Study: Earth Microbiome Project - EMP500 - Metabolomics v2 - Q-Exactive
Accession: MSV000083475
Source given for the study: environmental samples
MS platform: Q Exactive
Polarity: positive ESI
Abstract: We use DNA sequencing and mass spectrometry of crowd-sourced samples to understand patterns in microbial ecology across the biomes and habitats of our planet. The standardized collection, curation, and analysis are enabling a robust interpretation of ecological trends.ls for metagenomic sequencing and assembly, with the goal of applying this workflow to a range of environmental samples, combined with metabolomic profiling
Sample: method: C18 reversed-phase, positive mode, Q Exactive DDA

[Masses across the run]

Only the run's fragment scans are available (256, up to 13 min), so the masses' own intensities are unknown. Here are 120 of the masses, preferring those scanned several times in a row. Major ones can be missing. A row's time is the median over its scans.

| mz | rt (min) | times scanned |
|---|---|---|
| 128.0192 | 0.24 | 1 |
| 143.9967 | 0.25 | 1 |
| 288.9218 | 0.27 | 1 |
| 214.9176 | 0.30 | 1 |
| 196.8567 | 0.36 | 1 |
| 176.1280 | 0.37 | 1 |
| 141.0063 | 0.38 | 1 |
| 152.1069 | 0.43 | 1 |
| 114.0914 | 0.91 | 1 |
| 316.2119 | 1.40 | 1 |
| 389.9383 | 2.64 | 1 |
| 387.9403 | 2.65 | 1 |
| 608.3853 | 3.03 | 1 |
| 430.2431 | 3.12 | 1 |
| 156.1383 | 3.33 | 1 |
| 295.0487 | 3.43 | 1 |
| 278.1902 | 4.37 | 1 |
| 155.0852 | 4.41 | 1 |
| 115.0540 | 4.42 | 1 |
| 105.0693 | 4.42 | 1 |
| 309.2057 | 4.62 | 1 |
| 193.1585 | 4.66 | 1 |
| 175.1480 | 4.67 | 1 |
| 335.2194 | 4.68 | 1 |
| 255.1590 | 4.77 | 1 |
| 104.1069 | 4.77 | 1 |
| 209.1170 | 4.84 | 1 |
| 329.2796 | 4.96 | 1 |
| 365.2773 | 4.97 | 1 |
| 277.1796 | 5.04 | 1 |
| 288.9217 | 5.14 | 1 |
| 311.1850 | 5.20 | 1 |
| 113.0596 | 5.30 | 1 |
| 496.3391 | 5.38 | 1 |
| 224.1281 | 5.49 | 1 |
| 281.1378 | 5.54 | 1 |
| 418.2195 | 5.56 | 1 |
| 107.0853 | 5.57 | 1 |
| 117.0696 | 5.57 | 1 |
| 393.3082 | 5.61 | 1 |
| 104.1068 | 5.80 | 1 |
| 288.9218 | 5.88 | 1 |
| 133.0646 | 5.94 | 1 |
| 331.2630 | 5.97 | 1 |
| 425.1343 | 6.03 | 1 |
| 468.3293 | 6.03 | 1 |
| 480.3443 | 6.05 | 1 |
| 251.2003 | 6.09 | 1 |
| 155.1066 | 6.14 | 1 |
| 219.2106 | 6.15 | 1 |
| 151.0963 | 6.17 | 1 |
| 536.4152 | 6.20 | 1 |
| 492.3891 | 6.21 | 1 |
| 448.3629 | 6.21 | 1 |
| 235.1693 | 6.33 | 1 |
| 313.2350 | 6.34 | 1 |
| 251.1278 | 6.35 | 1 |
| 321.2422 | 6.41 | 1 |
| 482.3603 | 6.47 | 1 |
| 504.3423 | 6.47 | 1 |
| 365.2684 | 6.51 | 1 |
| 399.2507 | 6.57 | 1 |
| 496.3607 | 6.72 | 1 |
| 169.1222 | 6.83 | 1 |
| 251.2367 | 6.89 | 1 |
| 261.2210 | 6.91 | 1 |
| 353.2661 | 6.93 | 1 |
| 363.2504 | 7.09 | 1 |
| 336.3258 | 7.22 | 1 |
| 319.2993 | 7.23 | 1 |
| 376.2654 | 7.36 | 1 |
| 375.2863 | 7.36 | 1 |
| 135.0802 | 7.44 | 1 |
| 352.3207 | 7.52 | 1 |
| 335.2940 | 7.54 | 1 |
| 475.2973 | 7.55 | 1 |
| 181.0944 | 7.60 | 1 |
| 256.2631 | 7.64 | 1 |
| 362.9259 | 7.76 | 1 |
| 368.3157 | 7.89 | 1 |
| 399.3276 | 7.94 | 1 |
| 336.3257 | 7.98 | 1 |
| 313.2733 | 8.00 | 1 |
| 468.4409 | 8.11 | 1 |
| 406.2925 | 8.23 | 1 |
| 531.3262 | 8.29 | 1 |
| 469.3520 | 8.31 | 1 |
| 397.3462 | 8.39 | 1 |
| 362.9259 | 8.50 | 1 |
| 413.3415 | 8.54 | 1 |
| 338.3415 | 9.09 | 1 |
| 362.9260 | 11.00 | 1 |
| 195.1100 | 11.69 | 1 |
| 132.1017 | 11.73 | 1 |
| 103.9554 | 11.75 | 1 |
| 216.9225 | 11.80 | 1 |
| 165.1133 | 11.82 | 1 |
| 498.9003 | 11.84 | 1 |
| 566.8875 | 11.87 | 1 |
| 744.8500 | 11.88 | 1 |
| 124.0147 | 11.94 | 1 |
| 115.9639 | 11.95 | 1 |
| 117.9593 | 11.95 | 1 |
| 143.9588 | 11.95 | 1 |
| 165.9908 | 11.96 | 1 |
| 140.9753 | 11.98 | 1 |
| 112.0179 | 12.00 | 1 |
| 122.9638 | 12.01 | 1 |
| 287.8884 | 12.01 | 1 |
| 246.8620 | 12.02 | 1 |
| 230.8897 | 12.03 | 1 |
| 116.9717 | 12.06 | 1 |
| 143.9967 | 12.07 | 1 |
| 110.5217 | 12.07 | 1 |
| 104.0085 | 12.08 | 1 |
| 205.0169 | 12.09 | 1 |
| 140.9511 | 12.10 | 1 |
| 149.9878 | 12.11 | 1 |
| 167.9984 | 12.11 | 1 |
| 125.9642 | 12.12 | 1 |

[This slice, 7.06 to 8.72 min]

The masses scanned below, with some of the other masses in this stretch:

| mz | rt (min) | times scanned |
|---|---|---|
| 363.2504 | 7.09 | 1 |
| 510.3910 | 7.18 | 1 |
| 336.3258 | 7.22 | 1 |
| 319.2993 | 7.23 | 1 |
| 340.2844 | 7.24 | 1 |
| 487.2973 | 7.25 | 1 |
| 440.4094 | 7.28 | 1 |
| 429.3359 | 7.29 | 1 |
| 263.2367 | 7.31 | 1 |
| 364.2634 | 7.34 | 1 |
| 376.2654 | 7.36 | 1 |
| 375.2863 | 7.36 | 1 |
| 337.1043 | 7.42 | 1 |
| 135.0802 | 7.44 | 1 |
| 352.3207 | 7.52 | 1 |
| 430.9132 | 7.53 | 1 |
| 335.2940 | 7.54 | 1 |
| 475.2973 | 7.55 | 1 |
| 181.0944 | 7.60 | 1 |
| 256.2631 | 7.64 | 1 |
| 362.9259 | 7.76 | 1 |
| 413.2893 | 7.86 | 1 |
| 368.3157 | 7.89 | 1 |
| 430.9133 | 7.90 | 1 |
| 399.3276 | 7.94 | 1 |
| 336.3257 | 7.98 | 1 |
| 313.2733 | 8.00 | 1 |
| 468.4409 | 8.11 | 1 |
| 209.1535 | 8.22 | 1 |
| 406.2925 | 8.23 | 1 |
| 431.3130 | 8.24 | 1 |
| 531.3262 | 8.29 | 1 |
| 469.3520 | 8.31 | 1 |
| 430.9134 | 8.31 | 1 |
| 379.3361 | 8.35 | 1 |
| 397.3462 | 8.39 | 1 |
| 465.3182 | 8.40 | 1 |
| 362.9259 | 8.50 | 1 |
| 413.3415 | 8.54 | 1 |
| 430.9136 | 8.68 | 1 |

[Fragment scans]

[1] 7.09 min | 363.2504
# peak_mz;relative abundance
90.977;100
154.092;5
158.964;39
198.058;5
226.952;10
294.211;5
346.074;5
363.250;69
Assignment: Composition C20H36NaO4+; not identified further. Much of the strong signal is not assigned to this ion.

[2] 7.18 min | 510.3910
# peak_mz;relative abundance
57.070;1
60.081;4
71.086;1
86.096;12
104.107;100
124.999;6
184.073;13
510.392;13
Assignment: Likely formula C26H56NO6P ([M+H]+, ion C26H57NO6P+). Estimated probability 0.91. Class: Glycerophospholipids.
Peak assignments: m/z 510.392 precursor | m/z 184.073 C5H15NO4P+ | m/z 124.999 C2H6O4P+ | m/z 104.107 C5H14NO+ | m/z 86.096 C5H12N+ | m/z 60.081 C3H10N+

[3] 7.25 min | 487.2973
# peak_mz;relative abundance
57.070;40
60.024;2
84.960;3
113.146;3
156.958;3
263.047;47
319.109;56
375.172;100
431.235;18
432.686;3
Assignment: Tentatively CC(C)(C)c1cc2c(c(C(C)(C)C)c1)OP(=O)(O)Oc1c(cc(C(C)(C)C)cc1C(C)(C)C)C2 (C29H43O4P, [M+H]+). Estimated probability 0.53. Class: Organic phosphoric acids and derivatives.
Peak assignments: m/z 431.235 C25H36O4P+ loss of C4H8 | m/z 375.172 C21H28O4P+ | m/z 319.109 C17H20O4P+ | m/z 263.047 C13H12O4P+ | m/z 57.070 C4H9+
Candidates for C29H43O4P [M+H]+, with the chance of each: CC(C)(C)c1cc2c(c(C(C)(C)C)c1)OP(=O)(O)Oc1c(cc(C(C)(C)C)cc1C(C)(C)C)C2: 0.53 | CC(C)(C)c1ccc2c(C(C)(C)C)c1Cc1c(C(C)(C)C)ccc(c1C(C)(C)C)OP(=O)(O)O2: 0.04 | COP1(=O)Oc2c(cc(C(C)(C)C)cc2C(C)(C)C)-c2cc(C(C)(C)C)cc(C(C)(C)C)c2O1: 0.04 | CC(C)(C)c1cc2c(c(C(C)(C)C)c1)Cc1c(cc(C(C)(C)C)cc1C(C)(C)C)OP(=O)(O)O2: 0.04 | not listed: 0.35

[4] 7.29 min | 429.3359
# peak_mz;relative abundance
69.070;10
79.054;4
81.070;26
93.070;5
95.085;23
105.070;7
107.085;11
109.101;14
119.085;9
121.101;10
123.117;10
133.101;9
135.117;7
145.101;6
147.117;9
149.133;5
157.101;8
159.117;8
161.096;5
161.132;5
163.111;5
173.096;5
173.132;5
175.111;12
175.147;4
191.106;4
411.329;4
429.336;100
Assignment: Composition C28H45O3+; not identified further. A better scan would help confirm this. Estimated probability 0.97.
Peak assignments: m/z 429.336 precursor | m/z 191.106 C12H15O2+ | m/z 175.147 C13H19+ | m/z 175.111 C12H15O+ | m/z 173.132 C13H17+ | m/z 173.096 C12H13O+ | m/z 163.111 C11H15O+ | m/z 161.132 C12H17+ | m/z 161.096 C11H13O+ | m/z 159.117 C12H15+ | m/z 157.101 C12H13+ | m/z 149.133 C11H17+ | m/z 147.117 C11H15+ | m/z 145.101 C11H13+ | m/z 135.117 C10H15+ | m/z 133.101 C10H13+ | m/z 123.117 C9H15+ | m/z 121.101 C9H13+ | m/z 119.085 C9H11+ | m/z 109.101 C8H13+ | m/z 107.085 C8H11+ | m/z 105.070 C8H9+ | m/z 95.085 C7H11+ | m/z 93.070 C7H9+ | m/z 81.070 C6H9+ | m/z 79.054 C6H7+ | m/z 69.070 C5H9+

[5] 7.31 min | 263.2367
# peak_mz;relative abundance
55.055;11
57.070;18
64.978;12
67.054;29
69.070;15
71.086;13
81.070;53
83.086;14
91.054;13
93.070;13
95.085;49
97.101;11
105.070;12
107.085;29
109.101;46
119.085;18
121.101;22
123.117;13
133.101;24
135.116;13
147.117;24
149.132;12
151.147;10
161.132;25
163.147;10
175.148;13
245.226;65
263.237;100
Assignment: Composition C18H31O+; not identified further. Estimated probability 1.00. Class: Fatty Acyls.
Peak assignments: m/z 263.237 precursor | m/z 245.226 C18H29+ loss of H2O | m/z 175.148 C13H19+ loss of C5H12O | m/z 163.147 C12H19+ | m/z 161.132 C12H17+ | m/z 149.132 C11H17+ | m/z 147.117 C11H15+ | m/z 135.116 C10H15+ | m/z 133.101 C10H13+ | m/z 123.117 C9H15+ | m/z 121.101 C9H13+ | m/z 119.085 C9H11+ | m/z 109.101 C8H13+ | m/z 107.085 C8H11+ | m/z 105.070 C8H9+ | m/z 97.101 C7H13+ | m/z 95.085 C7H11+ | m/z 93.070 C7H9+ | m/z 91.054 C7H7+ | m/z 83.086 C6H11+ | m/z 81.070 C6H9+ | m/z 71.086 C5H11+ | m/z 69.070 C5H9+ | m/z 67.054 C5H7+ | m/z 57.070 C4H9+ | m/z 55.055 C4H7+

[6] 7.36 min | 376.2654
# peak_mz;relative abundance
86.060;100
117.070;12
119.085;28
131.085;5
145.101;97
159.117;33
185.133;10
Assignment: Fragments with one fitting formula: 159.117 C12H15+, 145.101 C11H13+, 119.085 C9H11+, 117.070 C9H9+, 86.060 C4H8NO+.

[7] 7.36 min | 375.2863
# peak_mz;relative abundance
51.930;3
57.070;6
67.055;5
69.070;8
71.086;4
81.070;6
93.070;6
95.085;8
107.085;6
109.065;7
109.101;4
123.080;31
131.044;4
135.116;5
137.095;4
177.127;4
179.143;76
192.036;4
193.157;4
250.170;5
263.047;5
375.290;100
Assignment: Fragments with one fitting formula: 123.080 C8H11O+, 109.101 C8H13+, 109.065 C7H9O+, 107.085 C8H11+, 95.085 C7H11+, 93.070 C7H9+, 81.070 C6H9+, 69.070 C5H9+, 67.055 C5H7+, 57.070 C4H9+.

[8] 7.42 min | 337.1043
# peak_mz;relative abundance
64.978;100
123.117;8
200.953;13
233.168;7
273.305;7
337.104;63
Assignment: Tentative composition C18H18NaO5+. A better scan would help confirm this. Much of the strong signal is not assigned to this ion.

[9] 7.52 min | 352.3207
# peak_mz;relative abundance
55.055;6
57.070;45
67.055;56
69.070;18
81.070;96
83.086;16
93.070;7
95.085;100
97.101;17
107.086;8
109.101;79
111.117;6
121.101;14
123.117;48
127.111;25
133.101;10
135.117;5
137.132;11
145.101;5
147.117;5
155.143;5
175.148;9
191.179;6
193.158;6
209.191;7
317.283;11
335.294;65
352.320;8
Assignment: Tentatively the lipid FA 22:3 (C22H38O2, [M+NH4]+). Estimated probability 0.50.
Peak assignments: m/z 352.320 precursor | m/z 335.294 C22H39O2+ loss of NH3 | m/z 317.283 C22H37O+ loss of H2O + NH3 | m/z 193.158 C13H21O+ | m/z 191.179 C14H23+ | m/z 175.148 C13H19+ | m/z 155.143 C10H19O+ | m/z 147.117 C11H15+ | m/z 145.101 C11H13+ | m/z 137.132 C10H17+ | m/z 135.117 C10H15+ | m/z 133.101 C10H13+ | m/z 127.111 C8H15O+ | m/z 123.117 C9H15+ | m/z 121.101 C9H13+ | m/z 111.117 C8H15+ | m/z 109.101 C8H13+ | m/z 107.086 C8H11+ | m/z 97.101 C7H13+ | m/z 95.085 C7H11+ | m/z 93.070 C7H9+ | m/z 83.086 C6H11+ | m/z 81.070 C6H9+ | m/z 69.070 C5H9+ | m/z 67.055 C5H7+ | m/z 57.070 C4H9+ | m/z 55.055 C4H7+

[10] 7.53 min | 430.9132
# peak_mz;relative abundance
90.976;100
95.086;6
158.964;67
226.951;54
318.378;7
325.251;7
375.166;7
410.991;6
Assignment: Reads as salt cluster ion. Estimated probability 0.84.

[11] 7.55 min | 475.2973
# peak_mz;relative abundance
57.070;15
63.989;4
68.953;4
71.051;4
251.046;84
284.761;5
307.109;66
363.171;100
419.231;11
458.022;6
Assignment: Tentatively bis(2,4-ditert-butylphenyl) hydrogen phosphate, CC(C)(C)c1ccc(OP(=O)(O)Oc2ccc(C(C)(C)C)cc2C(C)(C)C)c(C(C)(C)C)c1 (C28H43O4P, [M+H]+). Estimated probability 0.58. Class: Organic phosphoric acids and derivatives.
Peak assignments: m/z 363.171 C20H28O4P+ | m/z 307.109 C16H20O4P+ | m/z 251.046 C12H12O4P+ | m/z 57.070 C4H9+
Candidates for C28H43O4P [M+H]+, with the chance of each: bis(2,4-ditert-butylphenyl) hydrogen phosphate, CC(C)(C)c1ccc(OP(=O)(O)Oc2ccc(C(C)(C)C)cc2C(C)(C)C)c(C(C)(C)C)c1: 0.58 | not listed: 0.42

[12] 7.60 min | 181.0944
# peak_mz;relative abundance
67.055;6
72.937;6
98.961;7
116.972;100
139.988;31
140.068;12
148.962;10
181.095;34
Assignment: Tentative composition C7H14N2NaO2+. Much of the strong signal is not assigned to this ion.

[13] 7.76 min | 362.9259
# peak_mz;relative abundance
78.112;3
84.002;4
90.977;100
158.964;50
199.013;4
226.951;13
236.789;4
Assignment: Reads as salt cluster ion. Estimated probability 0.94.

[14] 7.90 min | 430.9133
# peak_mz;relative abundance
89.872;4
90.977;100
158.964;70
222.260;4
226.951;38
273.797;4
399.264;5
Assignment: Reads as salt cluster ion. Estimated probability 0.84.

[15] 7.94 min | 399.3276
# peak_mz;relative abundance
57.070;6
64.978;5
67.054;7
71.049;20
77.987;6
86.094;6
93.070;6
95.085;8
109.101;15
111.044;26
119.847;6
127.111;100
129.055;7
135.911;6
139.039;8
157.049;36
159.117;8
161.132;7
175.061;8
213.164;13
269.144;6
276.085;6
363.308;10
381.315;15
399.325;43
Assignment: Tentative composition C27H43O2+. Estimated probability 0.72.
Peak assignments: m/z 399.325 precursor | m/z 381.315 C27H41O+ loss of H2O | m/z 213.164 C16H21+ | m/z 161.132 C12H17+ | m/z 159.117 C12H15+ | m/z 127.111 C8H15O+ | m/z 111.044 C6H7O2+ | m/z 109.101 C8H13+ | m/z 95.085 C7H11+ | m/z 93.070 C7H9+ | m/z 71.049 C4H7O+ | m/z 67.054 C5H7+ | m/z 57.070 C4H9+
Candidates, with the chance of each: Secalciferol, C=C1CCC(O)CC1=CC=C1CCCC2(C)C1CCC2C(C)CCC(O)C(C)(C)O as [M+H-H2O]+: 0.10 | CC(C)C(=O)CCC(C)C1CCC2C3CCC4CC(=O)C=CC4(C)C3CCC12C as [M+H]+: 0.08 | CC(C=CCC(C)(C)O)C1CCC2C3=CC=C4CC(O)CCC4(C)C3CCC21C as [M+H]+: 0.04 | not listed: 0.78

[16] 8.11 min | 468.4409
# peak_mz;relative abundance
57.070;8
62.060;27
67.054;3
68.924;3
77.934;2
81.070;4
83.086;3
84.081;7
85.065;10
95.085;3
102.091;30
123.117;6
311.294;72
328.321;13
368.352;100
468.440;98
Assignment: Likely CCCCCCCCCCCCCCCCCC(=O)OCCN1C(C)(C)CC(O)CC1(C)C or a close isomer (C29H57NO3, [M+H]+). Estimated probability 0.72. Class: Fatty Acyls.
Peak assignments: m/z 468.440 precursor | m/z 368.352 C23H46NO2+ | m/z 328.321 C20H42NO2+ | m/z 311.294 C20H39O2+ | m/z 123.117 C9H15+ | m/z 102.091 C5H12NO+ | m/z 85.065 C5H9O+ | m/z 84.081 C5H10N+ | m/z 62.060 C2H8NO+ | m/z 57.070 C4H9+

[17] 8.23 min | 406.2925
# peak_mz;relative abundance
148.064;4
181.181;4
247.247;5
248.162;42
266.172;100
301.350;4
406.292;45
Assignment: Tentative composition C22H41NNaO4+. Estimated probability 0.89.
Peak assignments: m/z 406.292 precursor | m/z 266.172 C13H25NNaO3+ | m/z 248.162 C13H23NNaO2+

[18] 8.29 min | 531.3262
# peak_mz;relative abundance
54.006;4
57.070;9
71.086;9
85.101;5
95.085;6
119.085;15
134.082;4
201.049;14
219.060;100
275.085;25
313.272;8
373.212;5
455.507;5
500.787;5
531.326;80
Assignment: Fragments with one fitting formula: 119.085 C9H11+, 95.085 C7H11+, 71.086 C5H11+.

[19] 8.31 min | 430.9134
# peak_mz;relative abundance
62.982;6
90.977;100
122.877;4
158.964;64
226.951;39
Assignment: Reads as salt cluster ion. Estimated probability 0.84.

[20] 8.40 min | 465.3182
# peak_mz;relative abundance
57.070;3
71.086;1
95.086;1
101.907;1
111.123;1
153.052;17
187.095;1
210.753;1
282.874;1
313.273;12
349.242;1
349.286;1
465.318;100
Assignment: Tentative composition C25H46NaO6+. This ion alone may not settle the call. Estimated probability 0.79.
Peak assignments: m/z 465.318 precursor | m/z 313.273 C19H37O3+ | m/z 153.052 C6H10NaO3+ | m/z 95.086 C7H11+ | m/z 71.086 C5H11+ | m/z 57.070 C4H9+

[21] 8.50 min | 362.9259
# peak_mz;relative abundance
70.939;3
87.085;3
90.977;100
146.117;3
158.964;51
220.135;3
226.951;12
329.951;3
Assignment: Reads as salt cluster ion. Estimated probability 0.94.

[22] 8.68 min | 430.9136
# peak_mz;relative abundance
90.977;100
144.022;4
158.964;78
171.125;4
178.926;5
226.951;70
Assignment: Reads as salt cluster ion. Estimated probability 0.84.

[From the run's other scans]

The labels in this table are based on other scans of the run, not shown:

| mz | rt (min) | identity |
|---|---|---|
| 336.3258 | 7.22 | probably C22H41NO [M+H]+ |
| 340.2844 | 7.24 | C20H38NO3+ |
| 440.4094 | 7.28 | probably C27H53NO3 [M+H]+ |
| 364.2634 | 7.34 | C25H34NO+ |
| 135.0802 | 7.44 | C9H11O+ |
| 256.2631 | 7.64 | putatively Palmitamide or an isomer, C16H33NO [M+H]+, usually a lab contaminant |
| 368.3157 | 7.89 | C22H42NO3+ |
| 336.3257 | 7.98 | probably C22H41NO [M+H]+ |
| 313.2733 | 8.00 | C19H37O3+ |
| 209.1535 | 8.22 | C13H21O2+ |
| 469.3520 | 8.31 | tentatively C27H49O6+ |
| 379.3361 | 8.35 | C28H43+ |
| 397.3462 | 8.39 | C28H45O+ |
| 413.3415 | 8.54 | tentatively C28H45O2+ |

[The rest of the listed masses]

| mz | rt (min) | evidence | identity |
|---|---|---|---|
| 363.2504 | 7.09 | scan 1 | probably C20H36NaO4+ (the spectrum may be mixed) |
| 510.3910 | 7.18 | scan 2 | probably C26H56NO6P [M+H]+ |
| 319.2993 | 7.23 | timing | probably [M+H-NH3]+ of the molecule that gives 336.3258 (C22H41NO) |
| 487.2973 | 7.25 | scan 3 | tentatively CC(C)(C)c1cc2c(c(C(C)(C)C)c1)OP(=O)(O)Oc1c(cc(C(C)(C)C)cc1C(C)(C)C)C2, C29H43O4P [M+H]+, usually a lab contaminant |
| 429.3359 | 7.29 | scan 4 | probably C28H45O3+ |
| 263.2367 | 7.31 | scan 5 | C18H31O+ |
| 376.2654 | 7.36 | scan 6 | no label |
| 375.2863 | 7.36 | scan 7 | no label |
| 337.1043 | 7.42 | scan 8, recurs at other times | tentatively C18H18NaO5+ (the spectrum may be mixed) (perhaps background, or a peak's tail) |
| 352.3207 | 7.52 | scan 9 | tentatively FA 22:3, C22H38O2 [M+NH4]+ |
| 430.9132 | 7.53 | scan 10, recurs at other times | probably a salt cluster ion (perhaps background, or a peak's tail) |
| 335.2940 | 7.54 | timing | probably [M+H]+ of the molecule that gives 352.3207 (tentatively FA 22:3) |
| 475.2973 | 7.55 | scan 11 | tentatively bis(2,4-ditert-butylphenyl) hydrogen phosphate, C28H43O4P [M+H]+, usually a lab contaminant |
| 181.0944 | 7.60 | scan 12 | tentatively C7H14N2NaO2+ (the spectrum may be mixed) |
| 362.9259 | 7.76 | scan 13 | probably a salt cluster ion |
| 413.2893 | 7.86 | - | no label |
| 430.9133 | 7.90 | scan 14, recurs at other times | probably a salt cluster ion (perhaps background, or a peak's tail) |
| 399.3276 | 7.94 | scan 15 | tentatively C27H43O2+ |
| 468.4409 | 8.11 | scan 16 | likely CCCCCCCCCCCCCCCCCC(=O)OCCN1C(C)(C)CC(O)CC1(C)C or an isomer, C29H57NO3 [M+H]+, usually a lab contaminant |
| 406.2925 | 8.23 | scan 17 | tentatively C22H41NNaO4+ |
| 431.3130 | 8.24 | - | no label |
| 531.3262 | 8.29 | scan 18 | no label |
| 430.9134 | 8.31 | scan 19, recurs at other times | probably a salt cluster ion (perhaps background, or a peak's tail) |
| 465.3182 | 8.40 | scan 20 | tentatively C25H46NaO6+ |
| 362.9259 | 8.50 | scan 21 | probably a salt cluster ion |
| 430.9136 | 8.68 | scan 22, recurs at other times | probably a salt cluster ion (perhaps background, or a peak's tail) |

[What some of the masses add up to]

- At 7.22 min, 2 masses probably come from one molecule, C22H41NO: 336.3258 [M+H]+ and 319.2993 [M+H-NH3]+.
- At 7.52 min, 2 masses probably come from one molecule, tentatively FA 22:3 (C22H38O2): 352.3207 [M+NH4]+ and 335.2940 [M+H]+.